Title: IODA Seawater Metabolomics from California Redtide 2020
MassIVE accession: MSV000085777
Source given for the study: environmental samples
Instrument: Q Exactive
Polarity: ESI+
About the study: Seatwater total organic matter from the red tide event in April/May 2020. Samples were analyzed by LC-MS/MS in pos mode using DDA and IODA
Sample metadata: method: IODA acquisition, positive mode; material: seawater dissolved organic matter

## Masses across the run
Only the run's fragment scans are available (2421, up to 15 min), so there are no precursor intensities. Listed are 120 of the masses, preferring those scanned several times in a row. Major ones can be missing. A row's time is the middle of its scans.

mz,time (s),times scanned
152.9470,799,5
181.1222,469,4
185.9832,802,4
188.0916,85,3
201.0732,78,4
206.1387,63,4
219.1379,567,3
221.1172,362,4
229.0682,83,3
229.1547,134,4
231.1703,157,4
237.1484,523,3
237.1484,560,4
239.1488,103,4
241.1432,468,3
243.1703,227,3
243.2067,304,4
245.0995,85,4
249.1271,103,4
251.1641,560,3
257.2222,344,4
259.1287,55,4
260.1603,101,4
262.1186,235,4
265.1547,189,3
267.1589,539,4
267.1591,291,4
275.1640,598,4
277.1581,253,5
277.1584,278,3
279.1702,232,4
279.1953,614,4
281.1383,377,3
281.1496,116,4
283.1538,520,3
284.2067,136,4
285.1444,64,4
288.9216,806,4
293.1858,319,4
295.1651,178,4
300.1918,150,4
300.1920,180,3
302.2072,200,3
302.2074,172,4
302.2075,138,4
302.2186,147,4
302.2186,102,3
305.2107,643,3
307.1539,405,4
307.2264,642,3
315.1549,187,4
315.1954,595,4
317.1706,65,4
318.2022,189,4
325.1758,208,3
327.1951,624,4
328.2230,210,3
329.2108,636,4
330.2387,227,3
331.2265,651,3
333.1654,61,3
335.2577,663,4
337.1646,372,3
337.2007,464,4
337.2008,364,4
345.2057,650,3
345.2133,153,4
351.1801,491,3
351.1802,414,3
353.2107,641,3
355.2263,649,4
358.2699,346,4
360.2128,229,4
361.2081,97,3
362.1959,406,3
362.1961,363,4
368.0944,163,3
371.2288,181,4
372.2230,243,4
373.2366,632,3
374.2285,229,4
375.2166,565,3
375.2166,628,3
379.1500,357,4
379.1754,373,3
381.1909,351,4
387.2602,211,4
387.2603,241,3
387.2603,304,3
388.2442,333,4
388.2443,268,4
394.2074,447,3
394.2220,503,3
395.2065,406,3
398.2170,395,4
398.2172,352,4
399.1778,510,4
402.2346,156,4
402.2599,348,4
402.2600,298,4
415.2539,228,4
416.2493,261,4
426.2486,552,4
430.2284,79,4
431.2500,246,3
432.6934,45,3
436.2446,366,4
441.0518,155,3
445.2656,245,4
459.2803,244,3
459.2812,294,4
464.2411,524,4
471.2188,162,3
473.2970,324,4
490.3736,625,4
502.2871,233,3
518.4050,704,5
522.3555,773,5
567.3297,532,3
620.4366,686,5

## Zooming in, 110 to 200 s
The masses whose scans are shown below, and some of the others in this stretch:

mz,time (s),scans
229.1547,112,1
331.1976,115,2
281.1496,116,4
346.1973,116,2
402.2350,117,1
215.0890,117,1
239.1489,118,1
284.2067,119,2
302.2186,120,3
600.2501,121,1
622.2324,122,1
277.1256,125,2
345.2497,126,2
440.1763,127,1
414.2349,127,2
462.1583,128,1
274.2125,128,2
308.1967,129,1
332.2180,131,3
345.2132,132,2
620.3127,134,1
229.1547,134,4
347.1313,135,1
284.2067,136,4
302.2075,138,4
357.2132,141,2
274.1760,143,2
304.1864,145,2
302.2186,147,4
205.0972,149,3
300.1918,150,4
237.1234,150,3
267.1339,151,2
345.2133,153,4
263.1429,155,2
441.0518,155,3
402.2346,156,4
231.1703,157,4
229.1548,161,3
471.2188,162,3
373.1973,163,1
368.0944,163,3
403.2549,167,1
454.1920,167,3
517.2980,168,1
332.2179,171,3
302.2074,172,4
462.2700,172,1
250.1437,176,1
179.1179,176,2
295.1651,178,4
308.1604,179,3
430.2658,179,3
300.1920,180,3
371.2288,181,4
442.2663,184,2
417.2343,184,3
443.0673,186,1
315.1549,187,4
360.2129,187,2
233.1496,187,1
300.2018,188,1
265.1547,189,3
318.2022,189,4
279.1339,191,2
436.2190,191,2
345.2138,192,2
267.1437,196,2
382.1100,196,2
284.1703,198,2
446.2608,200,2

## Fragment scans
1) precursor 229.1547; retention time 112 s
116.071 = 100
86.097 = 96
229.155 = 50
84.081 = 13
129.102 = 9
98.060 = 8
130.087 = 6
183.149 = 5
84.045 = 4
Ion C11H21N2O3+, likely [M+H]+ of C11H20N2O3; structure open.
Peak formulas, by exact mass:
- 229.155 = C11H21N2O3+ (precursor)
- 183.149 = C10H19N2O+
- 130.087 = C6H12NO2+
- 129.102 = C6H13N2O+
- 116.071 = C5H10NO2+
- 98.060 = C5H8NO+
- 86.097 = C5H12N+
- 84.081 = C5H10N+
- 84.045 = C4H6NO+
Chance of each structure for C11H20N2O3 [M+H]+:
- 18% H-Ile-Pro-OH, CCC(C)C(N)C(=O)N1CCCC1C(=O)O
- 14% Leucylproline, CC(C)CC(N)C(=O)N1CCCC1C(=O)O
- 68% not listed

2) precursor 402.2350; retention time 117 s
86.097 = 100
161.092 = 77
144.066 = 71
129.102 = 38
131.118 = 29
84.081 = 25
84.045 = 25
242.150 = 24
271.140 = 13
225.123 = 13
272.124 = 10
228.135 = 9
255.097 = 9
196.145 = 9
Ion C17H32N5O6+, likely [M+H]+ of C17H31N5O6; structure open.
Peak formulas, by exact mass:
- 272.124 = C11H18N3O5+
- 271.140 = C11H19N4O4+
- 255.097 = C11H15N2O5+
- 242.150 = C11H20N3O3+
- 228.135 = C10H18N3O3+
- 225.123 = C11H17N2O3+
- 196.145 = C10H18N3O+
- 161.092 = C6H13N2O3+
- 144.066 = C6H10NO3+
- 131.118 = C6H15N2O+
- 129.102 = C6H13N2O+
- 86.097 = C5H12N+
- 84.081 = C5H10N+
- 84.045 = C4H6NO+

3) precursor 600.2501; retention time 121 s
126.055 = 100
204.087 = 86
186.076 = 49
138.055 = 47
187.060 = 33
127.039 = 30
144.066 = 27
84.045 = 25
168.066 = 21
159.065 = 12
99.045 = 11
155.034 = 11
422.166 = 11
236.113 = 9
Ion C24H42NO16+, likely [M+H]+ of C24H41NO16; structure open.
Peak formulas, by exact mass:
- 422.166 = C17H28NO11+
- 236.113 = C9H18NO6+
- 204.087 = C8H14NO5+
- 187.060 = C8H11O5+
- 186.076 = C8H12NO4+
- 168.066 = C8H10NO3+
- 159.065 = C7H11O4+
- 155.034 = C7H7O4+
- 144.066 = C6H10NO3+
- 138.055 = C7H8NO2+
- 127.039 = C6H7O3+
- 126.055 = C6H8NO2+
- 99.045 = C5H7O2+
- 84.045 = C4H6NO+

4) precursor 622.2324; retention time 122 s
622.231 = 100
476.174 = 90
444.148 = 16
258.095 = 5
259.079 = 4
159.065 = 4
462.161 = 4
Comes out with scan 3, and the two masses fit one molecule, C24H41NO16, as [M+H]+ there and [M+Na]+ here. The ion is then C24H41NNaO16+.
Peak formulas, by exact mass:
- 622.231 = C24H41NNaO16+ (precursor)
- 476.174 = C18H31NNaO12+
- 462.161 = C19H28NO12+
- 444.148 = C17H27NNaO11+
- 259.079 = C9H16NaO7+
- 258.095 = C9H17NNaO6+
- 159.065 = C7H11O4+

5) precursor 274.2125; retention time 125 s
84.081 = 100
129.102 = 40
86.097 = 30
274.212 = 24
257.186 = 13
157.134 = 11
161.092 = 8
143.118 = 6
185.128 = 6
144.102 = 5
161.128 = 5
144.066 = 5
Ion C13H28N3O3+, likely [M+H]+ of C13H27N3O3; structure open.
Peak formulas, by exact mass:
- 274.212 = C13H28N3O3+ (precursor)
- 257.186 = C13H25N2O3+
- 185.128 = C9H17N2O2+
- 161.128 = C7H17N2O2+
- 161.092 = C6H13N2O3+
- 157.134 = C8H17N2O+
- 144.102 = C7H14NO2+
- 144.066 = C6H10NO3+
- 143.118 = C7H15N2O+
- 129.102 = C6H13N2O+
- 86.097 = C5H12N+
- 84.081 = C5H10N+

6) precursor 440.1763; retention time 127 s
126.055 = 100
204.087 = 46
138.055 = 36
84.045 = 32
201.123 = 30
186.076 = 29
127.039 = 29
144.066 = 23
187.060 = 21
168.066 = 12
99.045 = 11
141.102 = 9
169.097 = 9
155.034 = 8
Ion C17H30NO12+, likely [M+H]+ of C17H29NO12; structure open.
Peak formulas, by exact mass:
- 204.087 = C8H14NO5+
- 187.060 = C8H11O5+
- 186.076 = C8H12NO4+
- 168.066 = C8H10NO3+
- 155.034 = C7H7O4+
- 144.066 = C6H10NO3+
- 138.055 = C7H8NO2+
- 127.039 = C6H7O3+
- 126.055 = C6H8NO2+
- 99.045 = C5H7O2+
- 84.045 = C4H6NO+

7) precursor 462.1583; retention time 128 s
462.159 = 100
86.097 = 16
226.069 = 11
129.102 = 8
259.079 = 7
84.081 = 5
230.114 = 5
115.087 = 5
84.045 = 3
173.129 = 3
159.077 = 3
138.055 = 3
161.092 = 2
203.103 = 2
Comes out with scan 6, and together they fit one molecule, C17H29NO12, as [M+H]+ there and [M+Na]+ here. So this ion is probably C17H29NNaO12+.
Peak formulas, by exact mass:
- 462.159 = C17H29NNaO12+ (precursor)
- 259.079 = C9H16NaO7+
- 226.069 = C8H13NNaO5+
- 138.055 = C7H8NO2+
- 86.097 = C5H12N+
- 84.081 = C5H10N+
- 84.045 = C4H6NO+

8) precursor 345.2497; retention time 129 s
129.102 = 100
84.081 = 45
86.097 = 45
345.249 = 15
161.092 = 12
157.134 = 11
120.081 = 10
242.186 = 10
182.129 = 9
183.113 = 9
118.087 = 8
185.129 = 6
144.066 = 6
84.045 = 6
Ion C16H33N4O4+, likely [M+H]+ of C16H32N4O4; structure open.
Peak formulas, by exact mass:
- 345.249 = C16H33N4O4+ (precursor)
- 242.186 = C12H24N3O2+
- 185.129 = C9H17N2O2+
- 183.113 = C9H15N2O2+
- 182.129 = C9H16N3O+
- 161.092 = C6H13N2O3+
- 157.134 = C8H17N2O+
- 144.066 = C6H10NO3+
- 129.102 = C6H13N2O+
- 120.081 = C8H10N+
- 118.087 = C5H12NO2+
- 86.097 = C5H12N+
- 84.081 = C5H10N+
- 84.045 = C4H6NO+

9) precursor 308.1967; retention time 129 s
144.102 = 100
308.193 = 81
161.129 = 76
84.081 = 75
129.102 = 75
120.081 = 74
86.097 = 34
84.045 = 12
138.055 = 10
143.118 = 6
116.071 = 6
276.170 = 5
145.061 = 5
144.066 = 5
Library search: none. No formula scored well. Fragments with one fitting formula: 161.129 C7H17N2O2+, 145.061 C5H9N2O3+, 144.102 C7H14NO2+, 144.066 C6H10NO3+, 143.118 C7H15N2O+, 138.055 C7H8NO2+, 129.102 C6H13N2O+, 120.081 C8H10N+, 116.071 C5H10NO2+. Possible markers: 120.081 (phenylalanine immonium).

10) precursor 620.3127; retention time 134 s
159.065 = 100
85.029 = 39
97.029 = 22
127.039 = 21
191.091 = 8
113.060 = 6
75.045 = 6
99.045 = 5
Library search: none. No formula scored well. Fragments with one fitting formula: 159.065 C7H11O4+, 127.039 C6H7O3+, 113.060 C6H9O2+, 99.045 C5H7O2+, 97.029 C5H5O2+.

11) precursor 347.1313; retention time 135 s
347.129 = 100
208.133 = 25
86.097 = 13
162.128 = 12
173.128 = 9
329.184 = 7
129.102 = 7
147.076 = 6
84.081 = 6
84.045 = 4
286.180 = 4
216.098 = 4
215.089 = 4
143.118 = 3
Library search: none. No formula scored well. Losses from the precursor: C5H8O4 to 215.089. Fragments with one fitting formula: 173.128 C8H17N2O2+, 147.076 C5H11N2O3+, 143.118 C7H15N2O+, 129.102 C6H13N2O+.

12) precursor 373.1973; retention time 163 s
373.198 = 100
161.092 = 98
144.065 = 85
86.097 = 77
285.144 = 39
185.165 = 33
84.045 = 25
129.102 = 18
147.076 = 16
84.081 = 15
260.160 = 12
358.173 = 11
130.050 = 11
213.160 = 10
Ion C17H29N2O7+, likely [M+H]+ of C17H28N2O7; structure open.
Peak formulas, by exact mass:
- 373.198 = C17H29N2O7+ (precursor)
- 358.173 = C16H26N2O7+•
- 285.144 = C13H21N2O5+
- 213.160 = C11H21N2O2+
- 185.165 = C10H21N2O+
- 161.092 = C6H13N2O3+
- 147.076 = C5H11N2O3+
- 144.065 = C6H10NO3+
- 130.050 = C5H8NO3+
- 129.102 = C6H13N2O+
- 86.097 = C5H12N+
- 84.081 = C5H10N+
- 84.045 = C4H6NO+

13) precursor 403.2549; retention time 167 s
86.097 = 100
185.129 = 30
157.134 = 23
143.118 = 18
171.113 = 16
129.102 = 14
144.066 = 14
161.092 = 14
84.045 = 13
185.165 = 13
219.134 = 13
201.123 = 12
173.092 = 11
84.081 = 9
Ion C18H35N4O6+, likely [M+H]+ of C18H34N4O6; structure open.
Peak formulas, by exact mass:
- 219.134 = C9H19N2O4+
- 201.123 = C9H17N2O3+
- 185.165 = C10H21N2O+
- 185.129 = C9H17N2O2+
- 173.092 = C7H13N2O3+
- 171.113 = C8H15N2O2+
- 161.092 = C6H13N2O3+
- 157.134 = C8H17N2O+
- 144.066 = C6H10NO3+
- 143.118 = C7H15N2O+
- 129.102 = C6H13N2O+
- 86.097 = C5H12N+
- 84.081 = C5H10N+
- 84.045 = C4H6NO+

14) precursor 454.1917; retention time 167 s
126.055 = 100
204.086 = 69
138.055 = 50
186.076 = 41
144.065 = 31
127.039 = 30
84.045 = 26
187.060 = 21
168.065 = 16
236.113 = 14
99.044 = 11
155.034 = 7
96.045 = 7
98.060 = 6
Ion formula C18H32NO12+; adduct and structure open.
Peak formulas, by exact mass:
- 236.113 = C9H18NO6+
- 204.086 = C8H14NO5+
- 187.060 = C8H11O5+
- 186.076 = C8H12NO4+
- 168.065 = C8H10NO3+
- 155.034 = C7H7O4+
- 144.065 = C6H10NO3+
- 138.055 = C7H8NO2+
- 127.039 = C6H7O3+
- 126.055 = C6H8NO2+
- 99.044 = C5H7O2+
- 98.060 = C5H8NO+
- 96.045 = C5H6NO+
- 84.045 = C4H6NO+

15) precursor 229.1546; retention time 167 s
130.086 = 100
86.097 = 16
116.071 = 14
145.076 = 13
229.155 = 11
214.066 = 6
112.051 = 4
Ion C11H21N2O3+, likely [M+H]+ of C11H20N2O3; structure open.
Peak formulas, by exact mass:
- 229.155 = C11H21N2O3+ (precursor)
- 145.076 = C9H9N2+
- 130.086 = C6H12NO2+
- 116.071 = C5H10NO2+
- 86.097 = C5H12N+

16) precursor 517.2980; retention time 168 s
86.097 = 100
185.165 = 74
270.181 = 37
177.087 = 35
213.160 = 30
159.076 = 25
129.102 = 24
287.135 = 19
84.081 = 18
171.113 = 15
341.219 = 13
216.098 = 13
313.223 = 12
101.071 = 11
Ion C22H41N6O8+, likely [M+H]+ of C22H40N6O8; structure open.
Peak formulas, by exact mass:
- 341.219 = C16H29N4O4+
- 313.223 = C15H29N4O3+
- 287.135 = C11H19N4O5+
- 270.181 = C13H24N3O3+
- 216.098 = C8H14N3O4+
- 213.160 = C11H21N2O2+
- 185.165 = C10H21N2O+
- 177.087 = C6H13N2O4+
- 171.113 = C8H15N2O2+
- 159.076 = C6H11N2O3+
- 129.102 = C6H13N2O+
- 101.071 = C4H9N2O+
- 86.097 = C5H12N+
- 84.081 = C5H10N+

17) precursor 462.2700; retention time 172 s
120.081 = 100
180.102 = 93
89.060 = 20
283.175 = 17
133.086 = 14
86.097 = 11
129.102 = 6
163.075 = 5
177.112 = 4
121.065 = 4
Tentative composition C22H40NO9+. The call may need more than this one scan.
Peak formulas, by exact mass:
- 283.175 = C12H27O7+
- 180.102 = C10H14NO2+
- 177.112 = C8H17O4+
- 163.075 = C10H11O2+
- 121.065 = C8H9O+
- 89.060 = C4H9O2+

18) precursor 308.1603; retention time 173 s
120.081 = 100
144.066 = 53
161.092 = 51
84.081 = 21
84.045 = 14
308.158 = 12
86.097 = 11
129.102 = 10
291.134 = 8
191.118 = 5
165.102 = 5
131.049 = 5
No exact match. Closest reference: Phe-Gln, NC(=O)CCC(NC(=O)C(N)Cc1ccccc1)C(=O)O ([M+H]+ 294.1448), shifted by +14.0157 (+CH2). So [M+H]+ of C15H21N3O4. Suggests one more CH2 (methylated form or homolog). Treat the relationship as a lead only.
Peak formulas, by exact mass:
- 308.158 = C15H22N3O4+ (precursor)
- 291.134 = C15H19N2O4+
- 191.118 = C11H15N2O+
- 165.102 = C9H13N2O+
- 161.092 = C6H13N2O3+
- 144.066 = C6H10NO3+
- 131.049 = C9H7O+
- 129.102 = C6H13N2O+
- 120.081 = C8H10N+
- 86.097 = C5H12N+
- 84.081 = C5H10N+
- 84.045 = C4H6NO+

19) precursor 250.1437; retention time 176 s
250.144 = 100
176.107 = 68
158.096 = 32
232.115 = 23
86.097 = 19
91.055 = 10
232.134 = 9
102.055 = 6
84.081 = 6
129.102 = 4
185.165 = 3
Ion formula C14H20NO3+; adduct and structure open.
Peak formulas, by exact mass:
- 250.144 = C14H20NO3+ (precursor)
- 232.134 = C14H18NO2+
- 176.107 = C11H14NO+
- 158.096 = C11H12N+
- 102.055 = C4H8NO2+
- 91.055 = C7H7+
- 86.097 = C5H12N+
- 84.081 = C5H10N+

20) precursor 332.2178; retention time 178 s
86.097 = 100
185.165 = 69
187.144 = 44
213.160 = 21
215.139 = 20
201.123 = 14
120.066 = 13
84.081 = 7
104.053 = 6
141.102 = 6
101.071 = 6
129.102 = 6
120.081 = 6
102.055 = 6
Ion C15H30N3O5+, likely [M+H]+ of C15H29N3O5; structure open.
Peak formulas, by exact mass:
- 215.139 = C10H19N2O3+
- 213.160 = C11H21N2O2+
- 201.123 = C9H17N2O3+
- 187.144 = C9H19N2O2+
- 185.165 = C10H21N2O+
- 141.102 = C7H13N2O+
- 129.102 = C6H13N2O+
- 120.081 = C8H10N+
- 120.066 = C4H10NO3+
- 102.055 = C4H8NO2+
- 101.071 = C4H9N2O+
- 86.097 = C5H12N+
- 84.081 = C5H10N+
Chance of each structure for C15H29N3O5 [M+H]+:
- 9% Leu-Val-Thr, CC(C)CC(N)C(=O)NC(C(=O)NC(C(=O)O)C(C)O)C(C)C
- 5% Val-Leu-Thr, CC(C)CC(NC(=O)C(N)C(C)C)C(=O)NC(C(=O)O)C(C)O
- 4% Ile-Val-Thr, CCC(C)C(N)C(=O)NC(C(=O)NC(C(=O)O)C(C)O)C(C)C
- 82% not listed

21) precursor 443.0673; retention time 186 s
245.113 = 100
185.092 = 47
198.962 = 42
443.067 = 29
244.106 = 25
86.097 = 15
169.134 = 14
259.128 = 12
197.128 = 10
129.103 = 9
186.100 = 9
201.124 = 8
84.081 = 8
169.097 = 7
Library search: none. Formula candidates: C18H20ClN2O7S+ 0.34. Fragments with one fitting formula: 169.134 C9H17N2O+, 169.097 C8H13N2O2+, 129.103 C6H13N2O+.

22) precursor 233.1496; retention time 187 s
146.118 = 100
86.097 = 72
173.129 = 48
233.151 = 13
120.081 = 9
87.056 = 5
Ion C10H21N2O4+, likely [M+H]+ of C10H20N2O4; structure open. Likely class: Carboxylic acids and derivatives.
Peak formulas, by exact mass:
- 233.151 = C10H21N2O4+ (precursor)
- 173.129 = C8H17N2O2+
- 146.118 = C7H16NO2+
- 120.081 = C8H10N+
- 87.056 = C3H7N2O+
- 86.097 = C5H12N+
Chance of each structure for C10H20N2O4 [M+H]+:
- 12% CCC(C)C(NC(=O)C(N)CO)C(=O)OC (in silico)
- 88% not listed

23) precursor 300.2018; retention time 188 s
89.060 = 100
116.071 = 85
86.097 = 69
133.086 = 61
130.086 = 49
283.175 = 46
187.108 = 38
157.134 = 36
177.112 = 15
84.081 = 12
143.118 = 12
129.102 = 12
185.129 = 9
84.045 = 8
Ion formula C12H30NO7+; adduct and structure open.
Peak formulas, by exact mass:
- 283.175 = C12H27O7+
- 89.060 = C4H9O2+

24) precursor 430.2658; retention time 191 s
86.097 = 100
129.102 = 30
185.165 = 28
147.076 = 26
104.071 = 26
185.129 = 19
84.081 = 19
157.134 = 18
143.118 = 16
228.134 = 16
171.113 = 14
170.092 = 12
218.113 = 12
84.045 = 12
Ion C19H36N5O6+, likely [M+H]+ of C19H35N5O6; structure open.
Peak formulas, by exact mass:
- 228.134 = C10H18N3O3+
- 218.113 = C8H16N3O4+
- 185.165 = C10H21N2O+
- 185.129 = C9H17N2O2+
- 171.113 = C8H15N2O2+
- 170.092 = C7H12N3O2+
- 157.134 = C8H17N2O+
- 147.076 = C5H11N2O3+
- 143.118 = C7H15N2O+
- 129.102 = C6H13N2O+
- 104.071 = C4H10NO2+
- 86.097 = C5H12N+
- 84.081 = C5H10N+
- 84.045 = C4H6NO+

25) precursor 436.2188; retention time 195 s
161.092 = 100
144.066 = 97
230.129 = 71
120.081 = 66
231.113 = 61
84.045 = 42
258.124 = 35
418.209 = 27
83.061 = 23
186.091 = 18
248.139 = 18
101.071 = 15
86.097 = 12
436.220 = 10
Ion C20H30N5O6+, likely [M+H]+ of C20H29N5O6; structure open. Likely class: Polypeptides.
Peak formulas, by exact mass:
- 436.220 = C20H30N5O6+ (precursor)
- 418.209 = C20H28N5O5+
- 258.124 = C14H16N3O2+
- 248.139 = C13H18N3O2+
- 231.113 = C13H15N2O2+
- 230.129 = C13H16N3O+
- 186.091 = C12H12NO+
- 161.092 = C6H13N2O3+
- 144.066 = C6H10NO3+
- 120.081 = C8H10N+
- 101.071 = C4H9N2O+
- 86.097 = C5H12N+
- 84.045 = C4H6NO+
- 83.061 = C4H7N2+
Chance of each structure for C20H29N5O6 [M+H]+:
- 17% COC(=O)C(CCC(N)=O)NC(=O)C(Cc1ccccc1)NC(=O)C(N)CCC(N)=O (in silico)
- 83% not listed

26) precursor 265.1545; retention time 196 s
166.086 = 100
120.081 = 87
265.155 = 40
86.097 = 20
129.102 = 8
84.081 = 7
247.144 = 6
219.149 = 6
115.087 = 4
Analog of Glycyl-L-phenylalanine (NCC(=O)NC(Cc1ccccc1)C(=O)O); mass difference +42.0470, +C3H6. So [M+H]+ of C14H20N2O3. The formula is firmer than the structure.
Peak formulas, by exact mass:
- 265.155 = C14H21N2O3+ (precursor)
- 247.144 = C14H19N2O2+
- 219.149 = C13H19N2O+
- 166.086 = C9H12NO2+
- 129.102 = C6H13N2O+
- 120.081 = C8H10N+
- 86.097 = C5H12N+
- 84.081 = C5H10N+

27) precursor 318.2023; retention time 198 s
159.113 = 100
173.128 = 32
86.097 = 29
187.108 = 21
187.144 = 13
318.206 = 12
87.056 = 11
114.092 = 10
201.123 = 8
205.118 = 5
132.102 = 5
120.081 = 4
Ion C14H28N3O5+, likely [M+H]+ of C14H27N3O5; structure open.
Peak formulas, by exact mass:
- 318.206 = C14H28N3O5+ (precursor)
- 205.118 = C8H17N2O4+
- 201.123 = C9H17N2O3+
- 187.144 = C9H19N2O2+
- 187.108 = C8H15N2O3+
- 173.128 = C8H17N2O2+
- 159.113 = C7H15N2O2+
- 132.102 = C6H14NO2+
- 120.081 = C8H10N+
- 114.092 = C6H12NO+
- 87.056 = C3H7N2O+
- 86.097 = C5H12N+
Chance of each structure for C14H27N3O5 [M+H]+:
- 20% Ser-Val-Ile, CCC(C)C(NC(=O)C(NC(=O)C(N)CO)C(C)C)C(=O)O
- 15% Ser-Val-Leu, CC(C)CC(NC(=O)C(NC(=O)C(N)CO)C(C)C)C(=O)O
- 7% Ser-Leu-Val, CC(C)CC(NC(=O)C(N)CO)C(=O)NC(C(=O)O)C(C)C
- 58% not listed

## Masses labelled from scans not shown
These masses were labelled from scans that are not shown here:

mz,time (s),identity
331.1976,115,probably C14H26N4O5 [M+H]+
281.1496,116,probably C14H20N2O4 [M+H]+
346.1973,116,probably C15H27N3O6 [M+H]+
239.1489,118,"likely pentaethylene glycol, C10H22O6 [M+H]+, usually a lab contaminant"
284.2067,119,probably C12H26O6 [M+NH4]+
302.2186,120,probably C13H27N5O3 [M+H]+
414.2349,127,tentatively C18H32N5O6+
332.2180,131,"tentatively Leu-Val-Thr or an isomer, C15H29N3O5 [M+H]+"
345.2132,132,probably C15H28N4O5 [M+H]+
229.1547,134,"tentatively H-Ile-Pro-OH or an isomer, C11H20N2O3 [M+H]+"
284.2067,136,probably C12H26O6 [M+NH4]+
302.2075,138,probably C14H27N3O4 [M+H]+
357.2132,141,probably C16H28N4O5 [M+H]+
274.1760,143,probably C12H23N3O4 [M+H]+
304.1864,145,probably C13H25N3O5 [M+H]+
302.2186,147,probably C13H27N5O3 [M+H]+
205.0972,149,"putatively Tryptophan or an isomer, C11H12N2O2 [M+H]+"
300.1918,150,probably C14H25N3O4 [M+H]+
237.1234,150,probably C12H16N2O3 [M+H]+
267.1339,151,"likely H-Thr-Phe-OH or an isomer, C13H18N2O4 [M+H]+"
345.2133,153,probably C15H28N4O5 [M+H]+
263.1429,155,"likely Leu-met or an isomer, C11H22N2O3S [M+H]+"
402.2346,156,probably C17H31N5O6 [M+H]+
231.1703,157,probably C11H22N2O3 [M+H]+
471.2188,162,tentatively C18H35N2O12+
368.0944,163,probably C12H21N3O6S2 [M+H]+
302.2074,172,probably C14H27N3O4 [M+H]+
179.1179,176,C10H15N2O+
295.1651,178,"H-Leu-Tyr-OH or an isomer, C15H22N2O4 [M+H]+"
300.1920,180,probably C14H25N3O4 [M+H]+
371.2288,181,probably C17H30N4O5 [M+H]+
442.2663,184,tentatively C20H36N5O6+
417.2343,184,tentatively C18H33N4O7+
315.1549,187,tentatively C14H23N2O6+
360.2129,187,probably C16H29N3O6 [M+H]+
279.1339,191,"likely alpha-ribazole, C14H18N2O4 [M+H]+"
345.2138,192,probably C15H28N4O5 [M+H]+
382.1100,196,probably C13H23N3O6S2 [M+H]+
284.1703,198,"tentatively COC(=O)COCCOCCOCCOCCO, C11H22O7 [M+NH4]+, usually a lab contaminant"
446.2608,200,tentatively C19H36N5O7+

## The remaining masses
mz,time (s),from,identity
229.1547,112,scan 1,probably C11H20N2O3 [M+H]+
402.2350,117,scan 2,probably C17H31N5O6 [M+H]+
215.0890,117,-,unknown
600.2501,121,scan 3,probably C24H41NO16 [M+H]+
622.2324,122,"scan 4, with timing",probably [M+Na]+ of the molecule that gives 600.2501 (C24H41NO16)
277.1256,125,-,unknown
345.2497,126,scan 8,probably C16H32N4O4 [M+H]+
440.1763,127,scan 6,probably C17H29NO12 [M+H]+
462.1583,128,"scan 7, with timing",probably [M+Na]+ of the molecule that gives 440.1763 (C17H29NO12)
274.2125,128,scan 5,probably C13H27N3O3 [M+H]+
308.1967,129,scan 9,unknown
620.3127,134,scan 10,unknown
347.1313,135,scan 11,unknown
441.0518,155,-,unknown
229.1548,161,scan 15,probably C11H20N2O3 [M+H]+
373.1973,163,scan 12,probably C17H28N2O7 [M+H]+
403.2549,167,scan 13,probably C18H34N4O6 [M+H]+
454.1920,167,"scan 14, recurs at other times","C18H32NO12+ (perhaps background, or a peak's tail)"
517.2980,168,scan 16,probably C22H40N6O8 [M+H]+
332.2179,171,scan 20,probably C15H29N3O5 [M+H]+
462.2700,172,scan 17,tentatively C22H40NO9+
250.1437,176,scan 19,C14H20NO3+
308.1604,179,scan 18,probably C15H21N3O4 [M+H]+
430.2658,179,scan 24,probably C19H35N5O6 [M+H]+
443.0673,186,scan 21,unknown
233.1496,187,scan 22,probably C10H20N2O4 [M+H]+
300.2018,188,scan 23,"C12H30NO7+, in a PEG-type series, so probably a contaminant"
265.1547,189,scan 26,probably C14H20N2O3 [M+H]+
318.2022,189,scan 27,probably C14H27N3O5 [M+H]+
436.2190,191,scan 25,probably C20H29N5O6 [M+H]+
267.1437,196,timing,"probably [M+H]+ of the molecule that gives 284.1703 (tentatively COC(=O)COCCOCCOCCOCCO), usually a lab contaminant"

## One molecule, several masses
- At 121 s, 2 masses probably come from one molecule, C24H41NO16: 600.2501 [M+H]+ and 622.2324 [M+Na]+.
- At 127 s, 2 masses probably come from one molecule, C17H29NO12: 440.1763 [M+H]+ and 462.1583 [M+Na]+.
- At 198 s, 2 masses probably come from one molecule, tentatively COC(=O)COCCOCCOCCOCCO (C11H22O7), usually a lab contaminant: 284.1703 [M+NH4]+ and 267.1437 [M+H]+.